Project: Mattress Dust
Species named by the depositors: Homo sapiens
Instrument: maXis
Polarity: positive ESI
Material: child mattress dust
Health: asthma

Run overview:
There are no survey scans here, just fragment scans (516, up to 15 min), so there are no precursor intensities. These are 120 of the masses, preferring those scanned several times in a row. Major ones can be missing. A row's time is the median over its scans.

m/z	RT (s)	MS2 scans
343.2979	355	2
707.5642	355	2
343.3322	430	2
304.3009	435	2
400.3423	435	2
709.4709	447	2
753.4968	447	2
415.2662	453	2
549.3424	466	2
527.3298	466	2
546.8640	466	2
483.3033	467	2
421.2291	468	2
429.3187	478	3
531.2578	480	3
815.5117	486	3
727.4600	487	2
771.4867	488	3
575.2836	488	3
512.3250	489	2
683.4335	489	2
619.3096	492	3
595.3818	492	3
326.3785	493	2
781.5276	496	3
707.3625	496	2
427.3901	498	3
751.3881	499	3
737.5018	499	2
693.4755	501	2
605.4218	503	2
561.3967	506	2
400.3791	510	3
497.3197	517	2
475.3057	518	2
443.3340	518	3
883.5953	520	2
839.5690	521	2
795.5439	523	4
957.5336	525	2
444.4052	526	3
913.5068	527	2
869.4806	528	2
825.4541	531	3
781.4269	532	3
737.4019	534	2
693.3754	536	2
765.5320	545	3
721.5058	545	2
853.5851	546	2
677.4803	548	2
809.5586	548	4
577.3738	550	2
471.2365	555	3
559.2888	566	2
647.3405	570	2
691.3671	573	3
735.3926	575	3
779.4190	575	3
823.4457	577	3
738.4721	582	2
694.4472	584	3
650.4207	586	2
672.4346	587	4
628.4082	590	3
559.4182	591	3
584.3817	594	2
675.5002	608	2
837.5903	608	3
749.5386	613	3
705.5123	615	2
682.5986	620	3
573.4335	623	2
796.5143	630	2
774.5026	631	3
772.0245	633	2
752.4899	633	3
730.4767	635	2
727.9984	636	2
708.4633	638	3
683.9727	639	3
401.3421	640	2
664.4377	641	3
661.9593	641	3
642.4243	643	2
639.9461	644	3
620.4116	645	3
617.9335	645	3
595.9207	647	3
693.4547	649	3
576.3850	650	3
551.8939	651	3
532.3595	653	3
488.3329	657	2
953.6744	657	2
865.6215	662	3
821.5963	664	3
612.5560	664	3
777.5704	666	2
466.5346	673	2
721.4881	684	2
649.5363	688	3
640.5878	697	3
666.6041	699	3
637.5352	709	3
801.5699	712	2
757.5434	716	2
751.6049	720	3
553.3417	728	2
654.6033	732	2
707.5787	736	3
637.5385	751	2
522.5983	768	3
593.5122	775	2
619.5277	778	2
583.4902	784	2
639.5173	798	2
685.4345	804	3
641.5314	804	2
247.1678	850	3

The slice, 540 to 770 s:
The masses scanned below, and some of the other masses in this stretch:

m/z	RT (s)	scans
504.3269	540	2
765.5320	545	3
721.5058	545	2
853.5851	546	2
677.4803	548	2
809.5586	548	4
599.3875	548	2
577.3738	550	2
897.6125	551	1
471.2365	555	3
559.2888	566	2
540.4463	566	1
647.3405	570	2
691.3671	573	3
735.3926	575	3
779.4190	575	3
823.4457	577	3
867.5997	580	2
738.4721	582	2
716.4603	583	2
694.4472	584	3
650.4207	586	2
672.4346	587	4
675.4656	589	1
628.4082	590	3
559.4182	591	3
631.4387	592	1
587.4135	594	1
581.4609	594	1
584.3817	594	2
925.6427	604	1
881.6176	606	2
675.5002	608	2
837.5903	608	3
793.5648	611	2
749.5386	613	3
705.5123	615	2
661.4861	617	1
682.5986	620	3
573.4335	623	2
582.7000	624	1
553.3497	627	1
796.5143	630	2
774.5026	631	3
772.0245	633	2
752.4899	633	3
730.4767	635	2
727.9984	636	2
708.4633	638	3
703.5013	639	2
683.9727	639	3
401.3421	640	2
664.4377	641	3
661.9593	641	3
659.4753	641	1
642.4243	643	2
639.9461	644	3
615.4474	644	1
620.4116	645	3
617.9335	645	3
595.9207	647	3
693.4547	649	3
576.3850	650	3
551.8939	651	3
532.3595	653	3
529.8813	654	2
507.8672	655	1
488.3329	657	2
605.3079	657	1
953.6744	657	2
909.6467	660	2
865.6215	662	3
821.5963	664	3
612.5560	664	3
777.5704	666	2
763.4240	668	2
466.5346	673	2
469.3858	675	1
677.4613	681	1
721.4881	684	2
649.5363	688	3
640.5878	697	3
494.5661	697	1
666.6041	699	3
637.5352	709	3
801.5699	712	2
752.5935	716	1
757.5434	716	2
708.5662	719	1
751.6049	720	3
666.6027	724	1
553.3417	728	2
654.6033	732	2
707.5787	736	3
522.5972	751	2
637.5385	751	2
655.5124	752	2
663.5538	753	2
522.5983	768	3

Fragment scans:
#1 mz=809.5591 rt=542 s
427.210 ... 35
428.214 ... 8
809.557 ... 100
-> C40H82NaO14+; most likely C40H82O14 as [M+Na]+. No structure assigned. This ion alone may not settle the call.

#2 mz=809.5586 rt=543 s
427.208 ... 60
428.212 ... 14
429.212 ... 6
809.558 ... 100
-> C40H82NaO14+; most likely C40H82O14 as [M+Na]+. No structure assigned. This ion alone may not settle the call.

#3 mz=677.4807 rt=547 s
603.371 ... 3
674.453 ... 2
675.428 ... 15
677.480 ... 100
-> Best ion formula, uncertain: C34H70NaO11+. This ion alone may not settle the call.

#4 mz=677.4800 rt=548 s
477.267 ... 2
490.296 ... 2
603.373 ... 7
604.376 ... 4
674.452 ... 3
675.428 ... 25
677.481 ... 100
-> Best ion formula, uncertain: C34H70NaO11+. This ion alone may not settle the call.

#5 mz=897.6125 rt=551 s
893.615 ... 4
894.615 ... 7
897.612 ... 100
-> Composition C44H90NaO16+; not identified further. This ion alone may not settle the call.

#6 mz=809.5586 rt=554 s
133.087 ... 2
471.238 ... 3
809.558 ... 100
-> Composition C40H82NaO14+; not identified further. This ion alone may not settle the call.

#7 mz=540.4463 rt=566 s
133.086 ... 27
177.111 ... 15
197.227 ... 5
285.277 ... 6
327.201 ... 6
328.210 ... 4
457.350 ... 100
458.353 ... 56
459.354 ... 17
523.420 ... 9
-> C28H62NO8+; most likely C28H58O8 as [M+NH4]+. No structure assigned. Some main peaks are unassigned, so the spectrum may be mixed.

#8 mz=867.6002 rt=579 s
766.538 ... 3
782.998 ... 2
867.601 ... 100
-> Tentatively CCCCCCCCCCCCCCCOCCOCCOCCOCCOCCOCCOCCOCCOCCOCCOCCOCCOCCOCCO or a related isomer (C43H88O15, [M+Na]+). This scan alone may not settle the call.

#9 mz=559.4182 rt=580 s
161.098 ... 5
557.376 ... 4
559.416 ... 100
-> Best ion formula, uncertain: C29H60NaO8+. This scan alone may not settle the call.

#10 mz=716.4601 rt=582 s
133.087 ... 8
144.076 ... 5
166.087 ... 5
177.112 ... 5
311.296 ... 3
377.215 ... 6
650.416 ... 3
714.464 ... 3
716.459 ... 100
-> Best ion formula, uncertain: C34H70NO12S+. This scan alone may not settle the call.
Peak formulas, by exact mass: 133.087 C6H13O3+; 166.087 C9H12NO2+; 177.112 C8H17O4+; 311.296 C20H39O2+; 716.459 C34H70NO12S+ (precursor)

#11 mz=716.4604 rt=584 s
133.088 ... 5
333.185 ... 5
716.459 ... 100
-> Best ion formula, uncertain: C34H70NO12S+. This scan alone may not settle the call.

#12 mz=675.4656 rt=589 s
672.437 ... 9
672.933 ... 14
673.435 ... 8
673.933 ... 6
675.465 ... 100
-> Best ion formula, uncertain: C34H68NaO11+.

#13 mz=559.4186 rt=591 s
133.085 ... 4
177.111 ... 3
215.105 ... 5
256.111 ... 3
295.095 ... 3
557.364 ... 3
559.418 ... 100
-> Best ion formula, uncertain: C29H60NaO8+. This scan alone may not settle the call.
Possible structures for C29H60O8 [M+Na]+ (probability): CCCCCCCCCCCCCOCCOCCOCCOCCOCCOCCOCCOCC 0.23; CCCCCCCCCCCCCCCOCCOCCOCCOCCOCCOCCOCCO 0.09; not listed 0.68

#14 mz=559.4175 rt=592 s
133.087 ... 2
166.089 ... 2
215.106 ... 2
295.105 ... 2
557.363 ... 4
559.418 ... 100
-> Best ion formula, uncertain: C29H60NaO8+. This scan alone may not settle the call.

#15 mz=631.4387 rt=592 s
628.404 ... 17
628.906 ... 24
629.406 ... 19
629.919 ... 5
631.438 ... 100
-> Composition C32H64NaO10+; not identified further. This ion alone may not settle the call.

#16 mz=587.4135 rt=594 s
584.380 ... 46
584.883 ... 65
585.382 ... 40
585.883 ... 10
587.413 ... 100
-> Composition C30H60NaO9+; not identified further. This ion alone may not settle the call. Some main peaks are unassigned, so the spectrum may be mixed.

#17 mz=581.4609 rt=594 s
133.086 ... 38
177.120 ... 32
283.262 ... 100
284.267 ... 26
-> Tentatively CCCCCCCCCCCCCCCOCCOCCOCCOCCOCCOCCOCCOCCO or a related isomer (C31H64O9, [M+H]+). This scan alone may not settle the call.
Peak formulas, by exact mass: 283.262 C18H35O2+

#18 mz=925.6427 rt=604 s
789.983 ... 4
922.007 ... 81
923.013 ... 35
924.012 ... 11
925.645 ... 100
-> Best ion formula, uncertain: C46H94NaO16+. This ion alone may not settle the call. Some main peaks are unassigned, so the spectrum may be mixed.

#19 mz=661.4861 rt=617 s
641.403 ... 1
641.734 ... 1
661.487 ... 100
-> Composition C34H70NaO10+; not identified further. This ion alone may not settle the call.

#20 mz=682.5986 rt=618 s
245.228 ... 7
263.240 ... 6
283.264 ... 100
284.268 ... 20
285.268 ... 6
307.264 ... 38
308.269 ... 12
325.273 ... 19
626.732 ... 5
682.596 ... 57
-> Best ion formula, uncertain: C41H80NO6+.
Peak formulas, by exact mass: 245.228 C18H29+; 283.264 C18H35O2+; 307.264 C20H35O2+; 325.273 C20H37O3+; 682.596 C41H80NO6+ (precursor)

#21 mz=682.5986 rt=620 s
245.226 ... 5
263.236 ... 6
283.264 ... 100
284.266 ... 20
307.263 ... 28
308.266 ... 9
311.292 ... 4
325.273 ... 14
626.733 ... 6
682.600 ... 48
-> Best ion formula, uncertain: C41H80NO6+.
Peak formulas, by exact mass: 245.226 C18H29+; 263.236 C18H31O+; 283.264 C18H35O2+; 307.263 C20H35O2+; 311.292 C20H39O2+; 325.273 C20H37O3+; 682.600 C41H80NO6+ (precursor)

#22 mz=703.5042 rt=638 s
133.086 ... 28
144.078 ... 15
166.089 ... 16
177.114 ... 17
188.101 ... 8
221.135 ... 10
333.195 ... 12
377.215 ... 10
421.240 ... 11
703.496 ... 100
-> Best ion formula, uncertain: C36H72NaO11+. This ion alone may not settle the call.
Peak formulas, by exact mass: 133.086 C6H13O3+; 177.114 C8H17O4+; 333.195 C16H29O7+; 703.496 C36H72NaO11+ (precursor)

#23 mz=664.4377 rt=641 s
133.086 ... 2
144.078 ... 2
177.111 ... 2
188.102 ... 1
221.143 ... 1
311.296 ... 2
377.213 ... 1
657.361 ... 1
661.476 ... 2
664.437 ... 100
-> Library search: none. Candidate ion formulas, none certain: C44H58NO4+, score 0.10.

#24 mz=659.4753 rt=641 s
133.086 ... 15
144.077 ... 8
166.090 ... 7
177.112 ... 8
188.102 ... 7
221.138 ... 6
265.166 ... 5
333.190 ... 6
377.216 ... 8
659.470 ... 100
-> Tentatively CCCCCCCCCCCCCCCCCC(=O)OCCOCCOCCOCCOCCOCCOCCOCCO or a related isomer (C34H68O10, [M+Na]+). This scan alone may not settle the call.
Peak formulas, by exact mass: 265.166 C12H25O6+; 659.470 C34H68NaO10+ (precursor)

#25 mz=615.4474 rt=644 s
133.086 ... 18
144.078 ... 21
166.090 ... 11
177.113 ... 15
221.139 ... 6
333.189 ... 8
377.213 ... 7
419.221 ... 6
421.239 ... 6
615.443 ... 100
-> Tentatively CCCCCCCCCCCCCCCCCC(=O)OCCOCCOCCOCCOCCOCCOCCO or a related isomer (C32H64O9, [M+Na]+). Class: Fatty Acyls. This ion alone may not settle the call.
Peak formulas, by exact mass: 419.221 C18H36NaO9+; 615.443 C32H64NaO9+ (precursor)

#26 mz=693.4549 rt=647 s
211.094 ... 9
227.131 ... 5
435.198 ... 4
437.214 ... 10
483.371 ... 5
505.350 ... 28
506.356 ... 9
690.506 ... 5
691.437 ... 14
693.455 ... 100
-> Best ion formula, uncertain: C37H66NaO10+.
Peak formulas, by exact mass: 435.198 C21H32NaO8+; 437.214 C21H34NaO8+; 693.455 C37H66NaO10+ (precursor)

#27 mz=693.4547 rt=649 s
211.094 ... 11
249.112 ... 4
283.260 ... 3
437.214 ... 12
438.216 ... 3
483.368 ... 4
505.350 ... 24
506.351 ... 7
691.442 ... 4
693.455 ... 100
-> Best ion formula, uncertain: C37H66NaO10+.
Peak formulas, by exact mass: 283.260 C18H35O2+; 437.214 C21H34NaO8+; 693.455 C37H66NaO10+ (precursor)

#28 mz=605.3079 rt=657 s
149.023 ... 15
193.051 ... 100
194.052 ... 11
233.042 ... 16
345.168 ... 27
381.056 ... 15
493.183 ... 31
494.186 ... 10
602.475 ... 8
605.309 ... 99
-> C34H46NaO8+; most likely C34H46O8 as [M+Na]+. No structure assigned.
Peak formulas, by exact mass: 193.051 C10H9O4+; 381.056 C18H14NaO8+; 493.183 C26H30NaO8+; 605.309 C34H46NaO8+ (precursor)
Possible structures for C34H46O8 [M+Na]+ (probability): CCCCC(CC)COC(=O)c1ccccc1C(=O)OCCOC(=O)c1ccccc1C(=O)OCC(CC)CCCC 0.50; not listed 0.50

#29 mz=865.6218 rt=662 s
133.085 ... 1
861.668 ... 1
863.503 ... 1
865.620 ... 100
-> Best ion formula, uncertain: C44H90NaO14+. This ion alone may not settle the call.

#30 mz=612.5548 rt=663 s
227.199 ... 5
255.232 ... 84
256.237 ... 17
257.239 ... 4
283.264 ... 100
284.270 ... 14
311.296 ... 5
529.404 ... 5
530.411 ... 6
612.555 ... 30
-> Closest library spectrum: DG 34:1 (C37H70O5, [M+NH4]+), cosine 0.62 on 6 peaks; too weak to name it. Candidate ion formulas, none certain: C37H74NO5+, score 0.73. Assuming C37H74NO5+: fragment formulas: 311.296 C20H39O2+, 283.264 C18H35O2+, 255.232 C16H31O2+, 227.199 C14H27O2+.

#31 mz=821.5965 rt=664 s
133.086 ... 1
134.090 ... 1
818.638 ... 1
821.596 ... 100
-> Best ion formula, uncertain: C42H86NaO13+. This scan alone may not settle the call.

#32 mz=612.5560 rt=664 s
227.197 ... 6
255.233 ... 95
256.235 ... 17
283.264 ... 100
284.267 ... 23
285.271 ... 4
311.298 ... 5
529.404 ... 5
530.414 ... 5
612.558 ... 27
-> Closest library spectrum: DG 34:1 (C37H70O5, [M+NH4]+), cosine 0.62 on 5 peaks; too weak to name it. Formula: undetermined.

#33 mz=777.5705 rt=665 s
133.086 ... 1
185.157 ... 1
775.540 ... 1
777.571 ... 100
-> Composition C40H82NaO12+; not identified further. This ion alone may not settle the call.

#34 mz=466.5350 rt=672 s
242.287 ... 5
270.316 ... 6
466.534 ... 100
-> Composition C32H68N+; not identified further. Class: Organonitrogen compounds. This scan alone may not settle the call.
Peak formulas, by exact mass: 270.316 C18H40N+; 466.534 C32H68N+ (precursor)

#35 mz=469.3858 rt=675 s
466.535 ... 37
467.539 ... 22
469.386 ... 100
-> Composition C26H54NaO5+; not identified further. This ion alone may not settle the call.

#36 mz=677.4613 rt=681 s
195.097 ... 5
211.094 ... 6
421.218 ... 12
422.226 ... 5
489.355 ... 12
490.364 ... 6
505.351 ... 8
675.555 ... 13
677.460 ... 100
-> Composition C37H66NaO9+; not identified further.
Peak formulas, by exact mass: 195.097 C9H16NaO3+; 211.094 C9H16NaO4+; 421.218 C21H34NaO7+; 677.460 C37H66NaO9+ (precursor)

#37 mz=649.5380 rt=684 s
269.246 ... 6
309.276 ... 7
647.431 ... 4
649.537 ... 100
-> Best ion formula, uncertain: C41H74KN2O+. This ion alone may not settle the call.

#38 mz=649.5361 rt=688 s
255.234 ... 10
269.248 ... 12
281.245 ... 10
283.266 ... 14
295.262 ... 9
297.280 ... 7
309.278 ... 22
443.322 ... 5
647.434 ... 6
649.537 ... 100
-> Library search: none. Candidate ion formulas, none certain: C40H73O6+, score 0.24.

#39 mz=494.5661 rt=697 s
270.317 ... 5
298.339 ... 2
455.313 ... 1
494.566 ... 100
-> Tentatively Dihexadecyldimethylammonium, CCCCCCCCCCCCCCCC[N+](C)(C)CCCCCCCCCCCCCCCC or a related isomer (C34H72N, [M]+).
Peak formulas, by exact mass: 270.317 C18H40N+; 494.566 C34H72N+ (precursor)

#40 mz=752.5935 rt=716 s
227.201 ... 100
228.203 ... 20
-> Tentatively CCCCCCCCCCCC(=O)OCCOCCOCCOCCOCCOCCOCCOCCOC(=O)CCCCCCCCCCC or a related isomer (C40H78O11, [M+NH4]+).
Peak formulas, by exact mass: 227.201 C14H27O2+

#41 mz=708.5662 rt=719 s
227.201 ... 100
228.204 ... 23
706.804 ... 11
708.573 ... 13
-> C38H78NO10+; most likely C38H74O10 as [M+NH4]+. No structure assigned. This scan alone may not settle the call.
Peak formulas, by exact mass: 227.201 C14H27O2+
Possible structures for C38H74O10 [M+NH4]+ (probability): CCCCCCCCCCCC(=O)OCCOCCOCCOCCOCCOCCOCCOC(=O)CCCCCCCCCCC 0.39; not listed 0.61

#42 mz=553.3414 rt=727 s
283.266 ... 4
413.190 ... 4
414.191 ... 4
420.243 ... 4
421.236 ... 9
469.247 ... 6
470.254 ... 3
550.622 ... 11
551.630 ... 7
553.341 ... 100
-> Best ion formula, uncertain: C32H51NaO4P+. This ion alone may not settle the call.

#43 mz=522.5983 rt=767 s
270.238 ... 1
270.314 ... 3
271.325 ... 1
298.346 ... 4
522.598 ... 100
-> Composition C36H76N+; not identified further.
Peak formulas, by exact mass: 270.314 C18H40N+; 298.346 C20H44N+; 522.598 C36H76N+ (precursor)

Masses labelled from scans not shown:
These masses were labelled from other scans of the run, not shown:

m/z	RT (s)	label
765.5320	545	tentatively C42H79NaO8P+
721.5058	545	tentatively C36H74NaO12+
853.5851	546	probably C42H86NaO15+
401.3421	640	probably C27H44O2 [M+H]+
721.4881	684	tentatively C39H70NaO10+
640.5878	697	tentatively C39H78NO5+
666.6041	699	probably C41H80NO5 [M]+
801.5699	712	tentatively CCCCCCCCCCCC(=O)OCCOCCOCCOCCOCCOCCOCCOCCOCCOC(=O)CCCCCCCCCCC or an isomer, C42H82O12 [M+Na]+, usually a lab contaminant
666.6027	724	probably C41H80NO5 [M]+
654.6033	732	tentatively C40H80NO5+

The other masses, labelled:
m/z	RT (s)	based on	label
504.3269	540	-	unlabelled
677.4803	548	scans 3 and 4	tentatively C34H70NaO11+
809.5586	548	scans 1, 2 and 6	probably C40H82O14 [M+Na]+
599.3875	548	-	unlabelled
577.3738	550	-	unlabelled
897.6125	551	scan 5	probably C44H90NaO16+
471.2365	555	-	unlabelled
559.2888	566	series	probably an ethoxylated polymer, in a series 44.026 Da apart in neutral mass
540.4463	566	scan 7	probably C28H58O8 [M+NH4]+ (the spectrum may be mixed)
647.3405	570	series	probably an ethoxylated polymer, in a series 44.026 Da apart in neutral mass
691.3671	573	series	probably an ethoxylated polymer, in a series 44.026 Da apart in neutral mass
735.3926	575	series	probably an ethoxylated polymer, in a series 44.026 Da apart in neutral mass
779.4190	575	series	probably an ethoxylated polymer, in a series 44.026 Da apart in neutral mass
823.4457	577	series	probably an ethoxylated polymer, in a series 44.026 Da apart in neutral mass
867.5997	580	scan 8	tentatively CCCCCCCCCCCCCCCOCCOCCOCCOCCOCCOCCOCCOCCOCCOCCOCCOCCOCCOCCO or an isomer, C43H88O15 [M+Na]+, usually a lab contaminant
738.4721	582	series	probably an ethoxylated polymer, in a series 44.026 Da apart in neutral mass
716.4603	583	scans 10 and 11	tentatively C34H70NO12S+, in a PEG-type series, so probably a contaminant
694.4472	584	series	probably an ethoxylated polymer, in a series 44.026 Da apart in neutral mass
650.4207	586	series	probably an ethoxylated polymer, in a series 44.026 Da apart in neutral mass
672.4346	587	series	probably an ethoxylated polymer, in a series 44.026 Da apart in neutral mass
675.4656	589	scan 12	tentatively C34H68NaO11+
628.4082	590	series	probably an ethoxylated polymer, in a series 44.026 Da apart in neutral mass
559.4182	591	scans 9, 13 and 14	tentatively C29H60NaO8+
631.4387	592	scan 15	probably C32H64NaO10+
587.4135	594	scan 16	probably C30H60NaO9+ (the spectrum may be mixed)
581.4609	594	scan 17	tentatively CCCCCCCCCCCCCCCOCCOCCOCCOCCOCCOCCOCCOCCO or an isomer, C31H64O9 [M+H]+, usually a lab contaminant
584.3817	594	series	probably an ethoxylated polymer, in a series 44.026 Da apart in neutral mass
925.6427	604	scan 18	tentatively C46H94NaO16+ (the spectrum may be mixed), in a PEG-type series, so probably a contaminant
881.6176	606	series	probably an ethoxylated polymer, in a series 44.026 Da apart in neutral mass
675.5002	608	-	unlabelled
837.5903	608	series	probably an ethoxylated polymer, in a series 44.026 Da apart in neutral mass
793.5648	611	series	probably an ethoxylated polymer, in a series 44.026 Da apart in neutral mass
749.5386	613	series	probably an ethoxylated polymer, in a series 44.026 Da apart in neutral mass
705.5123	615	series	probably an ethoxylated polymer, in a series 44.026 Da apart in neutral mass
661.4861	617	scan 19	probably C34H70NaO10+, in a PEG-type series, so probably a contaminant
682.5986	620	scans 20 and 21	tentatively C41H80NO6+
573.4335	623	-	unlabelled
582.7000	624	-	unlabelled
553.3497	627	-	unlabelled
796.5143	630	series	probably an ethoxylated polymer, in a series 44.026 Da apart in neutral mass
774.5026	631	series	probably an ethoxylated polymer, in a series 44.026 Da apart in neutral mass
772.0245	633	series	probably an ethoxylated polymer, in a series 44.026 Da apart in neutral mass
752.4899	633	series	probably an ethoxylated polymer, in a series 44.026 Da apart in neutral mass
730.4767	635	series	probably an ethoxylated polymer, in a series 44.026 Da apart in neutral mass
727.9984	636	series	probably an ethoxylated polymer, in a series 44.026 Da apart in neutral mass
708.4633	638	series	probably an ethoxylated polymer, in a series 44.026 Da apart in neutral mass
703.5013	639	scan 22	tentatively C36H72NaO11+
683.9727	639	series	probably an ethoxylated polymer, in a series 44.026 Da apart in neutral mass
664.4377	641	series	probably an ethoxylated polymer, in a series 44.026 Da apart in neutral mass
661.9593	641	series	probably an ethoxylated polymer, in a series 44.026 Da apart in neutral mass
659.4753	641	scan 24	tentatively CCCCCCCCCCCCCCCCCC(=O)OCCOCCOCCOCCOCCOCCOCCOCCO or an isomer, C34H68O10 [M+Na]+, usually a lab contaminant
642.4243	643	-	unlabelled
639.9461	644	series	probably an ethoxylated polymer, in a series 44.026 Da apart in neutral mass
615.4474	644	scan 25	tentatively CCCCCCCCCCCCCCCCCC(=O)OCCOCCOCCOCCOCCOCCOCCO or an isomer, C32H64O9 [M+Na]+, usually a lab contaminant
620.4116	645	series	probably an ethoxylated polymer, in a series 44.026 Da apart in neutral mass
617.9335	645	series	probably an ethoxylated polymer, in a series 44.026 Da apart in neutral mass
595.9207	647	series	probably an ethoxylated polymer, in a series 44.026 Da apart in neutral mass
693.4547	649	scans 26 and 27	tentatively C37H66NaO10+
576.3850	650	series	probably an ethoxylated polymer, in a series 44.026 Da apart in neutral mass
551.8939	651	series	probably an ethoxylated polymer, in a series 44.026 Da apart in neutral mass
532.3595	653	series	probably an ethoxylated polymer, in a series 44.026 Da apart in neutral mass
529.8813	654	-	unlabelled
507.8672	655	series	probably an ethoxylated polymer, in a series 44.026 Da apart in neutral mass
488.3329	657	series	probably an ethoxylated polymer, in a series 44.026 Da apart in neutral mass
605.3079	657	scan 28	probably C34H46O8 [M+Na]+
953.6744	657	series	probably an ethoxylated polymer, in a series 44.026 Da apart in neutral mass
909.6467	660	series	probably an ethoxylated polymer, in a series 44.026 Da apart in neutral mass
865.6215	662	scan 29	tentatively C44H90NaO14+, in a PEG-type series, so probably a contaminant
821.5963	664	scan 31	tentatively C42H86NaO13+, in a PEG-type series, so probably a contaminant
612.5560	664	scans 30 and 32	unlabelled
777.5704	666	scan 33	probably C40H82NaO12+, in a PEG-type series, so probably a contaminant
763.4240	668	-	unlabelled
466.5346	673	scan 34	probably C32H68N+
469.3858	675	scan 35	probably C26H54NaO5+
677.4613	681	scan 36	C37H66NaO9+
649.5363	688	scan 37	tentatively C41H74KN2O+
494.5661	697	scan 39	tentatively Dihexadecyldimethylammonium or an isomer, C34H72N [M]+, usually a lab contaminant
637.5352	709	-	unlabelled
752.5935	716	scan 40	tentatively CCCCCCCCCCCC(=O)OCCOCCOCCOCCOCCOCCOCCOCCOC(=O)CCCCCCCCCCC or an isomer, C40H78O11 [M+NH4]+, usually a lab contaminant
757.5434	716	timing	probably [M+Na]+ of the molecule that gives 752.5935 (C40H78O11), usually a lab contaminant
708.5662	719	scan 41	probably C38H74O10 [M+NH4]+
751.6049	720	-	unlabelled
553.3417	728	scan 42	tentatively C32H51NaO4P+
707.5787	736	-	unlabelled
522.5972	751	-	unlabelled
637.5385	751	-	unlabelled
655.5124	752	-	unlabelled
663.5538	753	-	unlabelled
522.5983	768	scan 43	C36H76N+

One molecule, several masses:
- At 716 s, 2 masses probably come from one molecule, tentatively CCCCCCCCCCCC(=O)OCCOCCOCCOCCOCCOCCOCCOCCOC(=O)CCCCCCCCCCC or an isomer (C40H78O11), usually a lab contaminant: 752.5935 [M+NH4]+ and 757.5434 [M+Na]+.